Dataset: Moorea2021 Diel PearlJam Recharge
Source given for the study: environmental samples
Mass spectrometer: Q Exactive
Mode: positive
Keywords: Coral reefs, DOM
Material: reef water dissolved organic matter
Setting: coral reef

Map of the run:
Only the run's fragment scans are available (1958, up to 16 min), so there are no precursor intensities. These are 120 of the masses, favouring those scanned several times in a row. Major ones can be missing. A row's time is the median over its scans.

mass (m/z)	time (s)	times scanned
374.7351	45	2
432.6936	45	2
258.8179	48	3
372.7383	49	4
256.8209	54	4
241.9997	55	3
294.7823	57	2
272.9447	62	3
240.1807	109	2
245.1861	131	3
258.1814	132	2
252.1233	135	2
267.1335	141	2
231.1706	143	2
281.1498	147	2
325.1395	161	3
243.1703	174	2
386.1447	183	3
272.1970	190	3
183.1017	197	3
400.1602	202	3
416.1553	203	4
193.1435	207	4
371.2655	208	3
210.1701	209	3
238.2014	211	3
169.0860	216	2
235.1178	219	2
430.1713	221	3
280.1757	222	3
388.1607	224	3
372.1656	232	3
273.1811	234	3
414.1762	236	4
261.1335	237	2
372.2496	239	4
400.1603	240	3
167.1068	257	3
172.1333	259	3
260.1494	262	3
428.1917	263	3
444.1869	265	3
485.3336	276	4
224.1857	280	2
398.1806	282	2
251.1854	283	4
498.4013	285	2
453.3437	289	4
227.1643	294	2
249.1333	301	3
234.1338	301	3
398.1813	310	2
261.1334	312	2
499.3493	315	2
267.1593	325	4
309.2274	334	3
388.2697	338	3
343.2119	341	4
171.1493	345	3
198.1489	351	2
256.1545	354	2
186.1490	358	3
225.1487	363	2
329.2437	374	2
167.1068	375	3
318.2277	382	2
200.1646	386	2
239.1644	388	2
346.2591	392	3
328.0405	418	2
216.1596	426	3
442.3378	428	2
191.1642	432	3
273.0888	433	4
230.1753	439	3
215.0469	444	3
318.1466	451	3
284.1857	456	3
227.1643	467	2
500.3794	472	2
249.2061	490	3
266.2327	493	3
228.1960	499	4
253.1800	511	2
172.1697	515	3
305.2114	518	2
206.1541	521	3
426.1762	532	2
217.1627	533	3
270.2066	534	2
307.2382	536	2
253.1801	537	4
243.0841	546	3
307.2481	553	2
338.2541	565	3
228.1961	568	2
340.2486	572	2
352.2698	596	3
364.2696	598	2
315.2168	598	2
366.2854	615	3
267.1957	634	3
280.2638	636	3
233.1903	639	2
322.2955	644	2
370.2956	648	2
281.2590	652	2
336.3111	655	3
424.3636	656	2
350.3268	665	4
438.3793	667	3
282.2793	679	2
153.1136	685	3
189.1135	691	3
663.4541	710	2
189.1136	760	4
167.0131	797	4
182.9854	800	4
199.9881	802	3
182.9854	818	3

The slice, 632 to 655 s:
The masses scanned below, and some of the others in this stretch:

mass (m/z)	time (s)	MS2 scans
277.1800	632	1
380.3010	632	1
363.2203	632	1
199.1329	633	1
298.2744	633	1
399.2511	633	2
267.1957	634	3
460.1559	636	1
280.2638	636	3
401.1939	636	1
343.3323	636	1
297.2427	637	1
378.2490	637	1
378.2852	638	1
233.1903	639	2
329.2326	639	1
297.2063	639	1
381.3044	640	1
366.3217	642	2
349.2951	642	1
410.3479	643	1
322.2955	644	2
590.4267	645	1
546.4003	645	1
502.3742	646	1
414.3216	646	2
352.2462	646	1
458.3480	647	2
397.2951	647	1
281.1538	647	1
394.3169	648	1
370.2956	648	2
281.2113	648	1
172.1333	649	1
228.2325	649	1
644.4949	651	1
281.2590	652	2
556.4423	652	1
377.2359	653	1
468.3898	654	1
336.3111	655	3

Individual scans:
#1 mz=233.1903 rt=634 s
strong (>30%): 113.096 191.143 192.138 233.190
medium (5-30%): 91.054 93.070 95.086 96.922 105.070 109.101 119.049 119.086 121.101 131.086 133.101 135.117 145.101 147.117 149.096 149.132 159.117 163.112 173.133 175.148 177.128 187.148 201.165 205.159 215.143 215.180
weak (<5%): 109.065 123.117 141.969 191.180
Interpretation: The ion is C16H25O+. Estimated probability 1.00.
Peaks:
- m/z 233.190 C16H25O+ precursor
- m/z 215.180 C16H23+ (loss of H2O)
- m/z 205.159 C14H21O+ (loss of C2H4)
- m/z 201.165 C15H21+ (loss of CH4O)
- m/z 191.180 C14H23+ (loss of C2H2O)
- m/z 191.143 C13H19O+ (loss of C3H6)
- m/z 187.148 C14H19+ (loss of C2H6O)
- m/z 177.128 C12H17O+ (loss of C4H8)
- m/z 175.148 C13H19+ (loss of C3H6O)
- m/z 173.133 C13H17+ (loss of C3H8O)
- m/z 163.112 C11H15O+ (loss of C5H10)
- m/z 159.117 C12H15+ (loss of C4H10O)
- m/z 149.132 C11H17+ (loss of C5H8O)
- m/z 149.096 C10H13O+ (loss of C6H12)
- m/z 147.117 C11H15+ (loss of C5H10O)
- m/z 145.101 C11H13+ (loss of C5H12O)
- m/z 135.117 C10H15+ (loss of C6H10O)
- m/z 133.101 C10H13+
- m/z 131.086 C10H11+
- m/z 123.117 C9H15+
- m/z 121.101 C9H13+
- m/z 119.086 C9H11+
- m/z 119.049 C8H7O+
- m/z 113.096 C7H13O+
- m/z 109.101 C8H13+
- m/z 109.065 C7H9O+
- m/z 105.070 C8H9+
- m/z 95.086 C7H11+
- m/z 93.070 C7H9+
- m/z 91.054 C7H7+

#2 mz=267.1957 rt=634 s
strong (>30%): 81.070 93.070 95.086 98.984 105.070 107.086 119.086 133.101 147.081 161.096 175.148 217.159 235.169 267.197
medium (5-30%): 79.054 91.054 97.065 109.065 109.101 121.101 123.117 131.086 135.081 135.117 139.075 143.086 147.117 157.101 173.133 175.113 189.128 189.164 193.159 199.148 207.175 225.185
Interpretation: Likely formula C16H26O3 ([M+H]+, ion C16H27O3+). Estimated probability 0.78.
Peaks:
- m/z 267.197 C16H27O3+ precursor
- m/z 235.169 C15H23O2+ (loss of CH4O)
- m/z 225.185 C14H25O2+ (loss of C2H2O)
- m/z 217.159 C15H21O+
- m/z 207.175 C14H23O+ (loss of C2H4O2)
- m/z 199.148 C15H19+
- m/z 193.159 C13H21O+ (loss of C3H6O2)
- m/z 189.164 C14H21+ (loss of C2H6O3)
- m/z 189.128 C13H17O+
- m/z 175.148 C13H19+ (loss of C3H8O3)
- m/z 173.133 C13H17+
- m/z 147.117 C11H15+
- m/z 143.086 C11H11+
- m/z 139.075 C8H11O2+
- m/z 135.117 C10H15+
- m/z 135.081 C9H11O+
- m/z 133.101 C10H13+
- m/z 131.086 C10H11+
- m/z 123.117 C9H15+
- m/z 121.101 C9H13+
- m/z 119.086 C9H11+
- m/z 109.101 C8H13+
- m/z 109.065 C7H9O+
- m/z 107.086 C8H11+
- m/z 105.070 C8H9+
- m/z 97.065 C6H9O+
- m/z 95.086 C7H11+
- m/z 93.070 C7H9+
- m/z 91.054 C7H7+
- m/z 81.070 C6H9+
- m/z 79.054 C6H7+

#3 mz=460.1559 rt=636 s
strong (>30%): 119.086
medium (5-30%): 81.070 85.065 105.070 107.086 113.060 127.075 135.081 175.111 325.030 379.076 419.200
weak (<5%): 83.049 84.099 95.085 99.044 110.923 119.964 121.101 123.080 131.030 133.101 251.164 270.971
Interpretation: By mass alone: 135.081 C9H11O+, 127.075 C7H11O2+, 119.086 C9H11+, 113.060 C6H9O2+, 107.086 C8H11+, 105.070 C8H9+, 85.065 C5H9O+, 81.070 C6H9+.

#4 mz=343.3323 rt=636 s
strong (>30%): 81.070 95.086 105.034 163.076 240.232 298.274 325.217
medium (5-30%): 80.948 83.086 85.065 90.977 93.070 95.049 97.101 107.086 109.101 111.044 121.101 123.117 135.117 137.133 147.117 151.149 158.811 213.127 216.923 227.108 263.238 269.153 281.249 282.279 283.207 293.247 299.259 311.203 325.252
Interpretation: Mass differences fit C2H7N to 298.274. By mass alone: 137.133 C10H17+, 135.117 C10H15+, 123.117 C9H15+, 121.101 C9H13+, 111.044 C6H7O2+, 109.101 C8H13+, 107.086 C8H11+, 97.101 C7H13+, 95.086 C7H11+, 95.049 C6H7O+, 93.070 C7H9+, 85.065 C5H9O+, 83.086 C6H11+, 81.070 C6H9+. Ranked ion formulas (unconfirmed): C20H43N2O2+ 0.40.

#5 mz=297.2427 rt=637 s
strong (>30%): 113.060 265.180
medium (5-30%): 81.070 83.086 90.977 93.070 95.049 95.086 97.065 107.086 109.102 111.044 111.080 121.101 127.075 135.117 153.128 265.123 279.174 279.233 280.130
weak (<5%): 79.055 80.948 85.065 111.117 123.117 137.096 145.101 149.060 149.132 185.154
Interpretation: The ion is C18H33O3+. Estimated probability 1.00.
Peaks:
- m/z 279.233 C18H31O2+ (loss of H2O)
- m/z 153.128 C10H17O+
- m/z 137.096 C9H13O+
- m/z 135.117 C10H15+
- m/z 127.075 C7H11O2+
- m/z 121.101 C9H13+
- m/z 113.060 C6H9O2+
- m/z 111.080 C7H11O+
- m/z 111.044 C6H7O2+
- m/z 109.102 C8H13+
- m/z 107.086 C8H11+
- m/z 97.065 C6H9O+
- m/z 95.086 C7H11+
- m/z 95.049 C6H7O+
- m/z 93.070 C7H9+
- m/z 83.086 C6H11+
- m/z 81.070 C6H9+
- m/z 79.055 C6H7+

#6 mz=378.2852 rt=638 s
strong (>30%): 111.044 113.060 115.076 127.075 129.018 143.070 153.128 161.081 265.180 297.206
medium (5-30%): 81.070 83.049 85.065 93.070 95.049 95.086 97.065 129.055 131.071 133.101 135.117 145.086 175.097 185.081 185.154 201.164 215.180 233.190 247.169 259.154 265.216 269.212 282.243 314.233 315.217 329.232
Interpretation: Likely formula C19H36O6 ([M+NH4]+, ion C19H40NO6+). Estimated probability 0.93.
Peaks:
- m/z 329.232 C18H33O5+
- m/z 315.217 C17H31O5+
- m/z 314.233 C17H32NO4+
- m/z 297.206 C17H29O4+
- m/z 282.243 C17H32NO2+
- m/z 269.212 C16H29O3+
- m/z 265.216 C17H29O2+
- m/z 265.180 C16H25O3+
- m/z 247.169 C16H23O2+
- m/z 233.190 C16H25O+
- m/z 215.180 C16H23+
- m/z 201.164 C15H21+
- m/z 185.154 C11H21O2+
- m/z 185.081 C9H13O4+
- m/z 175.097 C8H15O4+
- m/z 161.081 C7H13O4+
- m/z 153.128 C10H17O+
- m/z 145.086 C7H13O3+
- m/z 143.070 C7H11O3+
- m/z 135.117 C10H15+
- m/z 133.101 C10H13+
- m/z 131.071 C6H11O3+
- m/z 129.055 C6H9O3+
- m/z 129.018 C5H5O4+
- m/z 127.075 C7H11O2+
- m/z 115.076 C6H11O2+
- m/z 113.060 C6H9O2+
- m/z 111.044 C6H7O2+
- m/z 97.065 C6H9O+
- m/z 95.086 C7H11+
- m/z 95.049 C6H7O+
- m/z 93.070 C7H9+
- m/z 85.065 C5H9O+
- m/z 83.049 C5H7O+
- m/z 81.070 C6H9+

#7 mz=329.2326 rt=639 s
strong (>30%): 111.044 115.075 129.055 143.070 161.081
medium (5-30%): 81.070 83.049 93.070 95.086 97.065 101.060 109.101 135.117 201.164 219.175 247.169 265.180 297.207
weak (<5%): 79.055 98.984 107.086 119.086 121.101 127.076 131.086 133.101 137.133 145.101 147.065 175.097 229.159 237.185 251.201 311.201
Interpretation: The ion is C18H33O5+. Estimated probability 0.93.
Peaks:
- m/z 297.207 C17H29O4+ (loss of CH4O)
- m/z 265.180 C16H25O3+
- m/z 251.201 C16H27O2+ (loss of C2H6O3)
- m/z 247.169 C16H23O2+
- m/z 219.175 C15H23O+
- m/z 201.164 C15H21+
- m/z 161.081 C7H13O4+
- m/z 145.101 C11H13+
- m/z 143.070 C7H11O3+
- m/z 135.117 C10H15+
- m/z 131.086 C10H11+
- m/z 129.055 C6H9O3+
- m/z 121.101 C9H13+
- m/z 115.075 C6H11O2+
- m/z 111.044 C6H7O2+
- m/z 109.101 C8H13+
- m/z 107.086 C8H11+
- m/z 101.060 C5H9O2+
- m/z 97.065 C6H9O+
- m/z 95.086 C7H11+
- m/z 93.070 C7H9+
- m/z 83.049 C5H7O+
- m/z 81.070 C6H9+

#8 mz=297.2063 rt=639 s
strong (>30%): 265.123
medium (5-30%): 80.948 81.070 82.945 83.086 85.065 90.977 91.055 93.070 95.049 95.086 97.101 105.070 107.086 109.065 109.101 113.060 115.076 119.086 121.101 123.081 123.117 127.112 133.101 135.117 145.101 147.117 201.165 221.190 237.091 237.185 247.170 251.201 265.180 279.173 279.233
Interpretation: Ion formula probably C17H29O4+. Estimated probability 0.84.
Peaks:
- m/z 265.180 C16H25O3+ (loss of CH4O)
- m/z 251.201 C16H27O2+ (loss of CH2O2)
- m/z 247.170 C16H23O2+
- m/z 237.185 C15H25O2+ (loss of C2H4O2)
- m/z 221.190 C15H25O+ (loss of C2H4O3)
- m/z 201.165 C15H21+
- m/z 147.117 C11H15+
- m/z 145.101 C11H13+
- m/z 135.117 C10H15+
- m/z 133.101 C10H13+
- m/z 127.112 C8H15O+
- m/z 123.117 C9H15+
- m/z 123.081 C8H11O+
- m/z 121.101 C9H13+
- m/z 119.086 C9H11+
- m/z 115.076 C6H11O2+
- m/z 113.060 C6H9O2+
- m/z 109.101 C8H13+
- m/z 109.065 C7H9O+
- m/z 107.086 C8H11+
- m/z 105.070 C8H9+
- m/z 97.101 C7H13+
- m/z 95.086 C7H11+
- m/z 95.049 C6H7O+
- m/z 93.070 C7H9+
- m/z 91.055 C7H7+
- m/z 85.065 C5H9O+
- m/z 83.086 C6H11+
- m/z 81.070 C6H9+

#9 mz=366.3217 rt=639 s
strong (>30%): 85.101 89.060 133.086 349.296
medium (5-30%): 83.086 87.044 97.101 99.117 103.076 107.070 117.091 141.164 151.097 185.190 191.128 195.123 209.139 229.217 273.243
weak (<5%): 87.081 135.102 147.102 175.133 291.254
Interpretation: Likely formula C19H40O5 ([M+NH4]+, ion C19H44NO5+). Estimated probability 0.98. Likely class: Organooxygen compounds.
Peaks:
- m/z 349.296 C19H41O5+ (loss of NH3)
- m/z 273.243 C16H33O3+
- m/z 209.139 C9H21O5+
- m/z 195.123 C8H19O5+
- m/z 191.128 C9H19O4+
- m/z 185.190 C12H25O+
- m/z 175.133 C9H19O3+
- m/z 151.097 C6H15O4+
- m/z 141.164 C10H21+
- m/z 117.091 C6H13O2+
- m/z 107.070 C4H11O3+
- m/z 103.076 C5H11O2+
- m/z 99.117 C7H15+
- m/z 97.101 C7H13+
- m/z 87.044 C4H7O2+
- m/z 85.101 C6H13+
- m/z 83.086 C6H11+

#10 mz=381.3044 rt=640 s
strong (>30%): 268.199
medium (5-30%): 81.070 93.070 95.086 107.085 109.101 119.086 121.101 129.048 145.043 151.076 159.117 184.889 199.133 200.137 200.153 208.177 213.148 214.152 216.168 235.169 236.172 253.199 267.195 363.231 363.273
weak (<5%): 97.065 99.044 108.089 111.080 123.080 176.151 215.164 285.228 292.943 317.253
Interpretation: Ion formula probably C19H42NO6+. What was isolated is the M+1 isotope of that ion.

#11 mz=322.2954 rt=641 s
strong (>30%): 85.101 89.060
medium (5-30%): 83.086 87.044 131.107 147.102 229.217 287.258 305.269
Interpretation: Likely formula C17H36O4 ([M+NH4]+, ion C17H40NO4+). Estimated probability 0.99. Likely class: Organooxygen compounds.
Candidates for C17H36O4 [M+NH4]+, with the chance of each:
- CCCCCCCCCCOCCOCCOCC(C)O (in silico) (0.16)
- something else (0.84)
Peaks:
- m/z 305.269 C17H37O4+ (loss of NH3)
- m/z 287.258 C17H35O3+ (loss of H2O + NH3)
- m/z 229.217 C14H29O2+
- m/z 147.102 C7H15O3+
- m/z 131.107 C7H15O2+
- m/z 87.044 C4H7O2+
- m/z 85.101 C6H13+
- m/z 83.086 C6H11+

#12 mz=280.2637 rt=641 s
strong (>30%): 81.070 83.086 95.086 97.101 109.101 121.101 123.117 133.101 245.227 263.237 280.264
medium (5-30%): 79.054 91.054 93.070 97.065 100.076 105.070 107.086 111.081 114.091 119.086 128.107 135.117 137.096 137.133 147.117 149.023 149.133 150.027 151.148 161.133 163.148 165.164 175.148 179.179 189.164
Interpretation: The ion is C18H34NO+. Estimated probability 0.99. Likely class: Fatty Acyls.
Peaks:
- m/z 280.264 C18H34NO+ precursor
- m/z 263.237 C18H31O+ (loss of NH3)
- m/z 245.227 C18H29+ (loss of H2O + NH3)
- m/z 179.179 C13H23+
- m/z 165.164 C12H21+
- m/z 163.148 C12H19+
- m/z 151.148 C11H19+
- m/z 149.133 C11H17+
- m/z 147.117 C11H15+
- m/z 137.133 C10H17+
- m/z 137.096 C9H13O+
- m/z 135.117 C10H15+
- m/z 133.101 C10H13+
- m/z 128.107 C7H14NO+
- m/z 123.117 C9H15+
- m/z 121.101 C9H13+
- m/z 119.086 C9H11+
- m/z 114.091 C6H12NO+
- m/z 111.081 C7H11O+
- m/z 109.101 C8H13+
- m/z 107.086 C8H11+
- m/z 105.070 C8H9+
- m/z 100.076 C5H10NO+
- m/z 97.101 C7H13+
- m/z 97.065 C6H9O+
- m/z 95.086 C7H11+
- m/z 93.070 C7H9+
- m/z 91.054 C7H7+
- m/z 83.086 C6H11+
- m/z 81.070 C6H9+
- m/z 79.054 C6H7+

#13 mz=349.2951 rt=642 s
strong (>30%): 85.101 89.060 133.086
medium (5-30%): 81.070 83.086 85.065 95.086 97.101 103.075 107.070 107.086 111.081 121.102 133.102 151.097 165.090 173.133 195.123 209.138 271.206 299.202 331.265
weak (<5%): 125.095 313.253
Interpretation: Elutes with scan 9, and the two masses fit one molecule, C19H40O5, as [M+NH4]+ there and [M+H]+ here. [M+H]+ of C19H40O5; a weak lead is 2-[2-[2-(2-undecoxyethoxy)ethoxy]ethoxy]ethanol, CCCCCCCCCCCOCCOCCOCCOCCO or something close to it. Estimated probability 0.52. Likely class: Organooxygen compounds.
Peaks:
- m/z 209.138 C9H21O5+
- m/z 195.123 C8H19O5+
- m/z 173.133 C13H17+
- m/z 151.097 C6H15O4+
- m/z 133.102 C10H13+
- m/z 125.095 C8H13O+
- m/z 121.102 C9H13+
- m/z 111.081 C7H11O+
- m/z 107.086 C8H11+
- m/z 107.070 C4H11O3+
- m/z 103.075 C5H11O2+
- m/z 97.101 C7H13+
- m/z 95.086 C7H11+
- m/z 85.101 C6H13+
- m/z 85.065 C5H9O+
- m/z 83.086 C6H11+
- m/z 81.070 C6H9+

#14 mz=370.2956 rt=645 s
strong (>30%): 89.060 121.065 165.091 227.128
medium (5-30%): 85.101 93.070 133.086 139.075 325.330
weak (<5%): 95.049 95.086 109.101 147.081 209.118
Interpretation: Likely formula C21H36O4 ([M+NH4]+, ion C21H40NO4+). Estimated probability 0.98. Likely class: Phenol ethers.
Candidates for C21H36O4 [M+NH4]+, with the chance of each:
- CCCCCCC(C)(C)c1ccc(OCCOCCOCCO)cc1 (0.29)
- something else (0.71)
Peaks:
- m/z 227.128 C12H19O4+
- m/z 165.091 C10H13O2+
- m/z 139.075 C8H11O2+
- m/z 121.065 C8H9O+
- m/z 95.086 C7H11+
- m/z 93.070 C7H9+
- m/z 85.101 C6H13+

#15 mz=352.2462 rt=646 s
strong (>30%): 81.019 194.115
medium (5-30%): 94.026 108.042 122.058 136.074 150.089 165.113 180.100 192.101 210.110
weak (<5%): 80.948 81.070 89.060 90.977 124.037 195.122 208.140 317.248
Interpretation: Likely formula C18H35NO4 ([M+Na]+, ion C18H35NNaO4+). Estimated probability 0.77.
Candidates for C18H35NO4 [M+Na]+, with the chance of each:
- CCCCCCCCC1OOC(CCCCCCCC(N)=O)O1 (in silico) (0.19)
- something else (0.81)
Peaks:
- m/z 210.110 C9H17NNaO3+
- m/z 194.115 C9H17NNaO2+
- m/z 180.100 C8H15NNaO2+
- m/z 165.113 C7H17O4+
- m/z 150.089 C7H13NNaO+
- m/z 136.074 C6H11NNaO+
- m/z 122.058 C5H9NNaO+
- m/z 108.042 C4H7NNaO+
- m/z 94.026 C3H5NNaO+

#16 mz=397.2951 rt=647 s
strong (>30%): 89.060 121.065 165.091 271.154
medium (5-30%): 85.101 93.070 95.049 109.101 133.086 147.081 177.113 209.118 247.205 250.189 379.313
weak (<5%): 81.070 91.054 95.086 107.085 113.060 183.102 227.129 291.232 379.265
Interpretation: Likely formula C23H40O5 ([M+H]+, ion C23H41O5+). Estimated probability 0.99.
Candidates for C23H40O5 [M+H]+, with the chance of each:
- CCCCCCC(C)(C)c1ccc(OCCOCCOCCOCCO)cc1 (0.25)
- nonoxynol 4, CCCCCCCCCc1ccc(OCCOCCOCCOCCO)cc1 (0.19)
- something else (0.56)
Peaks:
- m/z 291.232 C19H31O2+
- m/z 271.154 C14H23O5+
- m/z 247.205 C17H27O+
- m/z 209.118 C12H17O3+
- m/z 183.102 C10H15O3+
- m/z 165.091 C10H13O2+
- m/z 147.081 C10H11O+
- m/z 121.065 C8H9O+
- m/z 113.060 C6H9O2+
- m/z 109.101 C8H13+
- m/z 95.049 C6H7O+
- m/z 93.070 C7H9+
- m/z 91.054 C7H7+
- m/z 85.101 C6H13+

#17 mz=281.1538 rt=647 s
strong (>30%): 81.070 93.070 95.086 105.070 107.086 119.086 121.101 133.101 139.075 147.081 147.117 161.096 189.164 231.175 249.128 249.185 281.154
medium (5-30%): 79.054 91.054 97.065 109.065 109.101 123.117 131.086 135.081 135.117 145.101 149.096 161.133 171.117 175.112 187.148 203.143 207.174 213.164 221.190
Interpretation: The ion is C19H21O2+. Estimated probability 0.97.
Peaks:
- m/z 281.154 C19H21O2+ precursor
- m/z 249.128 C18H17O+ (loss of CH4O)
- m/z 175.112 C12H15O+
- m/z 171.117 C13H15+
- m/z 161.133 C12H17+
- m/z 161.096 C11H13O+
- m/z 149.096 C10H13O+
- m/z 147.117 C11H15+
- m/z 147.081 C10H11O+
- m/z 145.101 C11H13+
- m/z 139.075 C8H11O2+
- m/z 135.117 C10H15+
- m/z 135.081 C9H11O+
- m/z 133.101 C10H13+
- m/z 131.086 C10H11+
- m/z 123.117 C9H15+
- m/z 121.101 C9H13+
- m/z 119.086 C9H11+
- m/z 109.101 C8H13+
- m/z 109.065 C7H9O+
- m/z 107.086 C8H11+
- m/z 105.070 C8H9+
- m/z 97.065 C6H9O+
- m/z 95.086 C7H11+
- m/z 93.070 C7H9+
- m/z 91.054 C7H7+
- m/z 81.070 C6H9+
- m/z 79.054 C6H7+

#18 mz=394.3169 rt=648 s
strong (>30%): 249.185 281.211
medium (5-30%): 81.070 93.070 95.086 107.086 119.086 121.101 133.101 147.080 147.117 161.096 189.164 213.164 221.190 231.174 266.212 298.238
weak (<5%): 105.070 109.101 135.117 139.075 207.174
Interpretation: The ion is C20H44NO6+. This scan alone may not settle the call. Much of the strong signal is not assigned to this ion.

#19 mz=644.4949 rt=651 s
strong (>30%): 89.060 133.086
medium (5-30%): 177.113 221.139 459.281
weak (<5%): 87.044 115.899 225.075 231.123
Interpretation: Likely formula C32H66O11 ([M+NH4]+, ion C32H70NO11+). Estimated probability 0.90. Likely class: Organooxygen compounds.
Candidates for C32H66O11 [M+NH4]+, with the chance of each:
- CCCCCCCCCCCCOCCOCCOCCOCCOCCOCCOCCOCCOCCOCCO (0.37)
- CC(C)CC(C)CC(CC(C)C)OCCOCCOCCOCCOCCOCCOCCOCCOCCOCCO (0.06)
- CCCCCCCCCCC(C)OCCOCCOCCOCCOCCOCCOCCOCCOCCOCCO (in silico) (0.04)
- something else (0.53)
Peaks:
- m/z 459.281 C20H43O11+
- m/z 221.139 C10H21O5+
- m/z 177.113 C8H17O4+
- m/z 133.086 C6H13O3+
- m/z 89.060 C4H9O2+
- m/z 87.044 C4H7O2+

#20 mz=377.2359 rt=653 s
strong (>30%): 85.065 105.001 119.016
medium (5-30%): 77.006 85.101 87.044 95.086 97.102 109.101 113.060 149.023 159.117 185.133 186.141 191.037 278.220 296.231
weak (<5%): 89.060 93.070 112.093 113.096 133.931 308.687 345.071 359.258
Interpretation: Likely formula C19H36O5S ([M+H]+, ion C19H37O5S+). Estimated probability 0.86. Likely class: Carboxylic acids and derivatives. This scan alone may not settle the call.
Peaks:
- m/z 191.037 C7H11O4S+
- m/z 185.133 C14H17+
- m/z 159.117 C12H15+
- m/z 119.016 C4H7O2S+
- m/z 113.096 C7H13O+
- m/z 113.060 C6H9O2+
- m/z 109.101 C8H13+
- m/z 105.001 C3H5O2S+
- m/z 97.102 C7H13+
- m/z 95.086 C7H11+
- m/z 93.070 C7H9+
- m/z 87.044 C4H7O2+
- m/z 85.101 C6H13+
- m/z 85.065 C5H9O+
- m/z 77.006 C2H5OS+

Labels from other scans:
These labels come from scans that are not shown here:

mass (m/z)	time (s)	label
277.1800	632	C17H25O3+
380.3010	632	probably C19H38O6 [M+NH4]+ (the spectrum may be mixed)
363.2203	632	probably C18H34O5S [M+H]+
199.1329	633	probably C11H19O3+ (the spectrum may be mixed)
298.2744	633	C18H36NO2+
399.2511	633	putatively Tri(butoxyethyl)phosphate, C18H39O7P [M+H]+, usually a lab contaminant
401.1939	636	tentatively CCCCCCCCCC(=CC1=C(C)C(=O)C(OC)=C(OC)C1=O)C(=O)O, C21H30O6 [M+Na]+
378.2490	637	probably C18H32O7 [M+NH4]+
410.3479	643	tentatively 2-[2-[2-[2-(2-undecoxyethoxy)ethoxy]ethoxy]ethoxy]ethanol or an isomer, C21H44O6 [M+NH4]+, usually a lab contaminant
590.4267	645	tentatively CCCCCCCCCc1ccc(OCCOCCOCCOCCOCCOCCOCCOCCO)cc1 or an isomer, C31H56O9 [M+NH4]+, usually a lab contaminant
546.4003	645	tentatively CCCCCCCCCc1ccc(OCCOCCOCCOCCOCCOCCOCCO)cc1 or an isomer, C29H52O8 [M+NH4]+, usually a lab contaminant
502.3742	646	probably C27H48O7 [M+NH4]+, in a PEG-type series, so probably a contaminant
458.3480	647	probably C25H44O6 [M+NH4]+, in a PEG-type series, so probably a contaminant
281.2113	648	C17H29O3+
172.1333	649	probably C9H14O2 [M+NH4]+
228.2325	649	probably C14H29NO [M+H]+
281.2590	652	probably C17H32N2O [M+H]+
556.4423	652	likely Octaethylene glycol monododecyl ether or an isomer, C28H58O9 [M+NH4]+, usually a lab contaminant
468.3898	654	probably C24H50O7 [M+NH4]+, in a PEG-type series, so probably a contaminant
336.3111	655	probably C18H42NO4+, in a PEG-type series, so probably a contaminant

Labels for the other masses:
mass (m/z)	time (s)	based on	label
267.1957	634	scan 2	probably C16H26O3 [M+H]+
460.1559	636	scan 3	not assigned
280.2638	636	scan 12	C18H34NO+
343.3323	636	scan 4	not assigned
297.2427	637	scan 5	C18H33O3+
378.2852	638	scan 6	probably C19H36O6 [M+NH4]+
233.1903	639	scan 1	C16H25O+
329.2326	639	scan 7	C18H33O5+
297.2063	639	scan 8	tentatively C17H29O4+
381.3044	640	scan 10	perhaps an isotope peak of C19H42NO6+
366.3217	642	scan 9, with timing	probably [M+NH4]+ of the molecule that gives 349.2951 (C19H40O5), usually a lab contaminant
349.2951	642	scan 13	tentatively 2-[2-[2-(2-undecoxyethoxy)ethoxy]ethoxy]ethanol or an isomer, C19H40O5 [M+H]+, usually a lab contaminant
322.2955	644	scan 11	probably C17H36O4 [M+NH4]+
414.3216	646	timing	probably [M+NH4]+ of the molecule that gives 397.2951 (C23H40O5)
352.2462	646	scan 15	probably C18H35NO4 [M+Na]+
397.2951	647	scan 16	probably C23H40O5 [M+H]+
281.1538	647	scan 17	C19H21O2+
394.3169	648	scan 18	probably C20H44NO6+ (the spectrum may be mixed)
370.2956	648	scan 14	probably C21H36O4 [M+NH4]+, in a PEG-type series, so probably a contaminant
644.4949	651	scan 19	probably C32H66O11 [M+NH4]+
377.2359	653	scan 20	probably C19H36O5S [M+H]+

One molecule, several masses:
- At 642 s, 2 masses probably come from one molecule, tentatively 2-[2-[2-(2-undecoxyethoxy)ethoxy]ethoxy]ethanol or an isomer (C19H40O5), usually a lab contaminant: 349.2951 [M+H]+ and 366.3217 [M+NH4]+.
- At 647 s, 2 masses probably come from one molecule, C23H40O5: 397.2951 [M+H]+ and 414.3216 [M+NH4]+.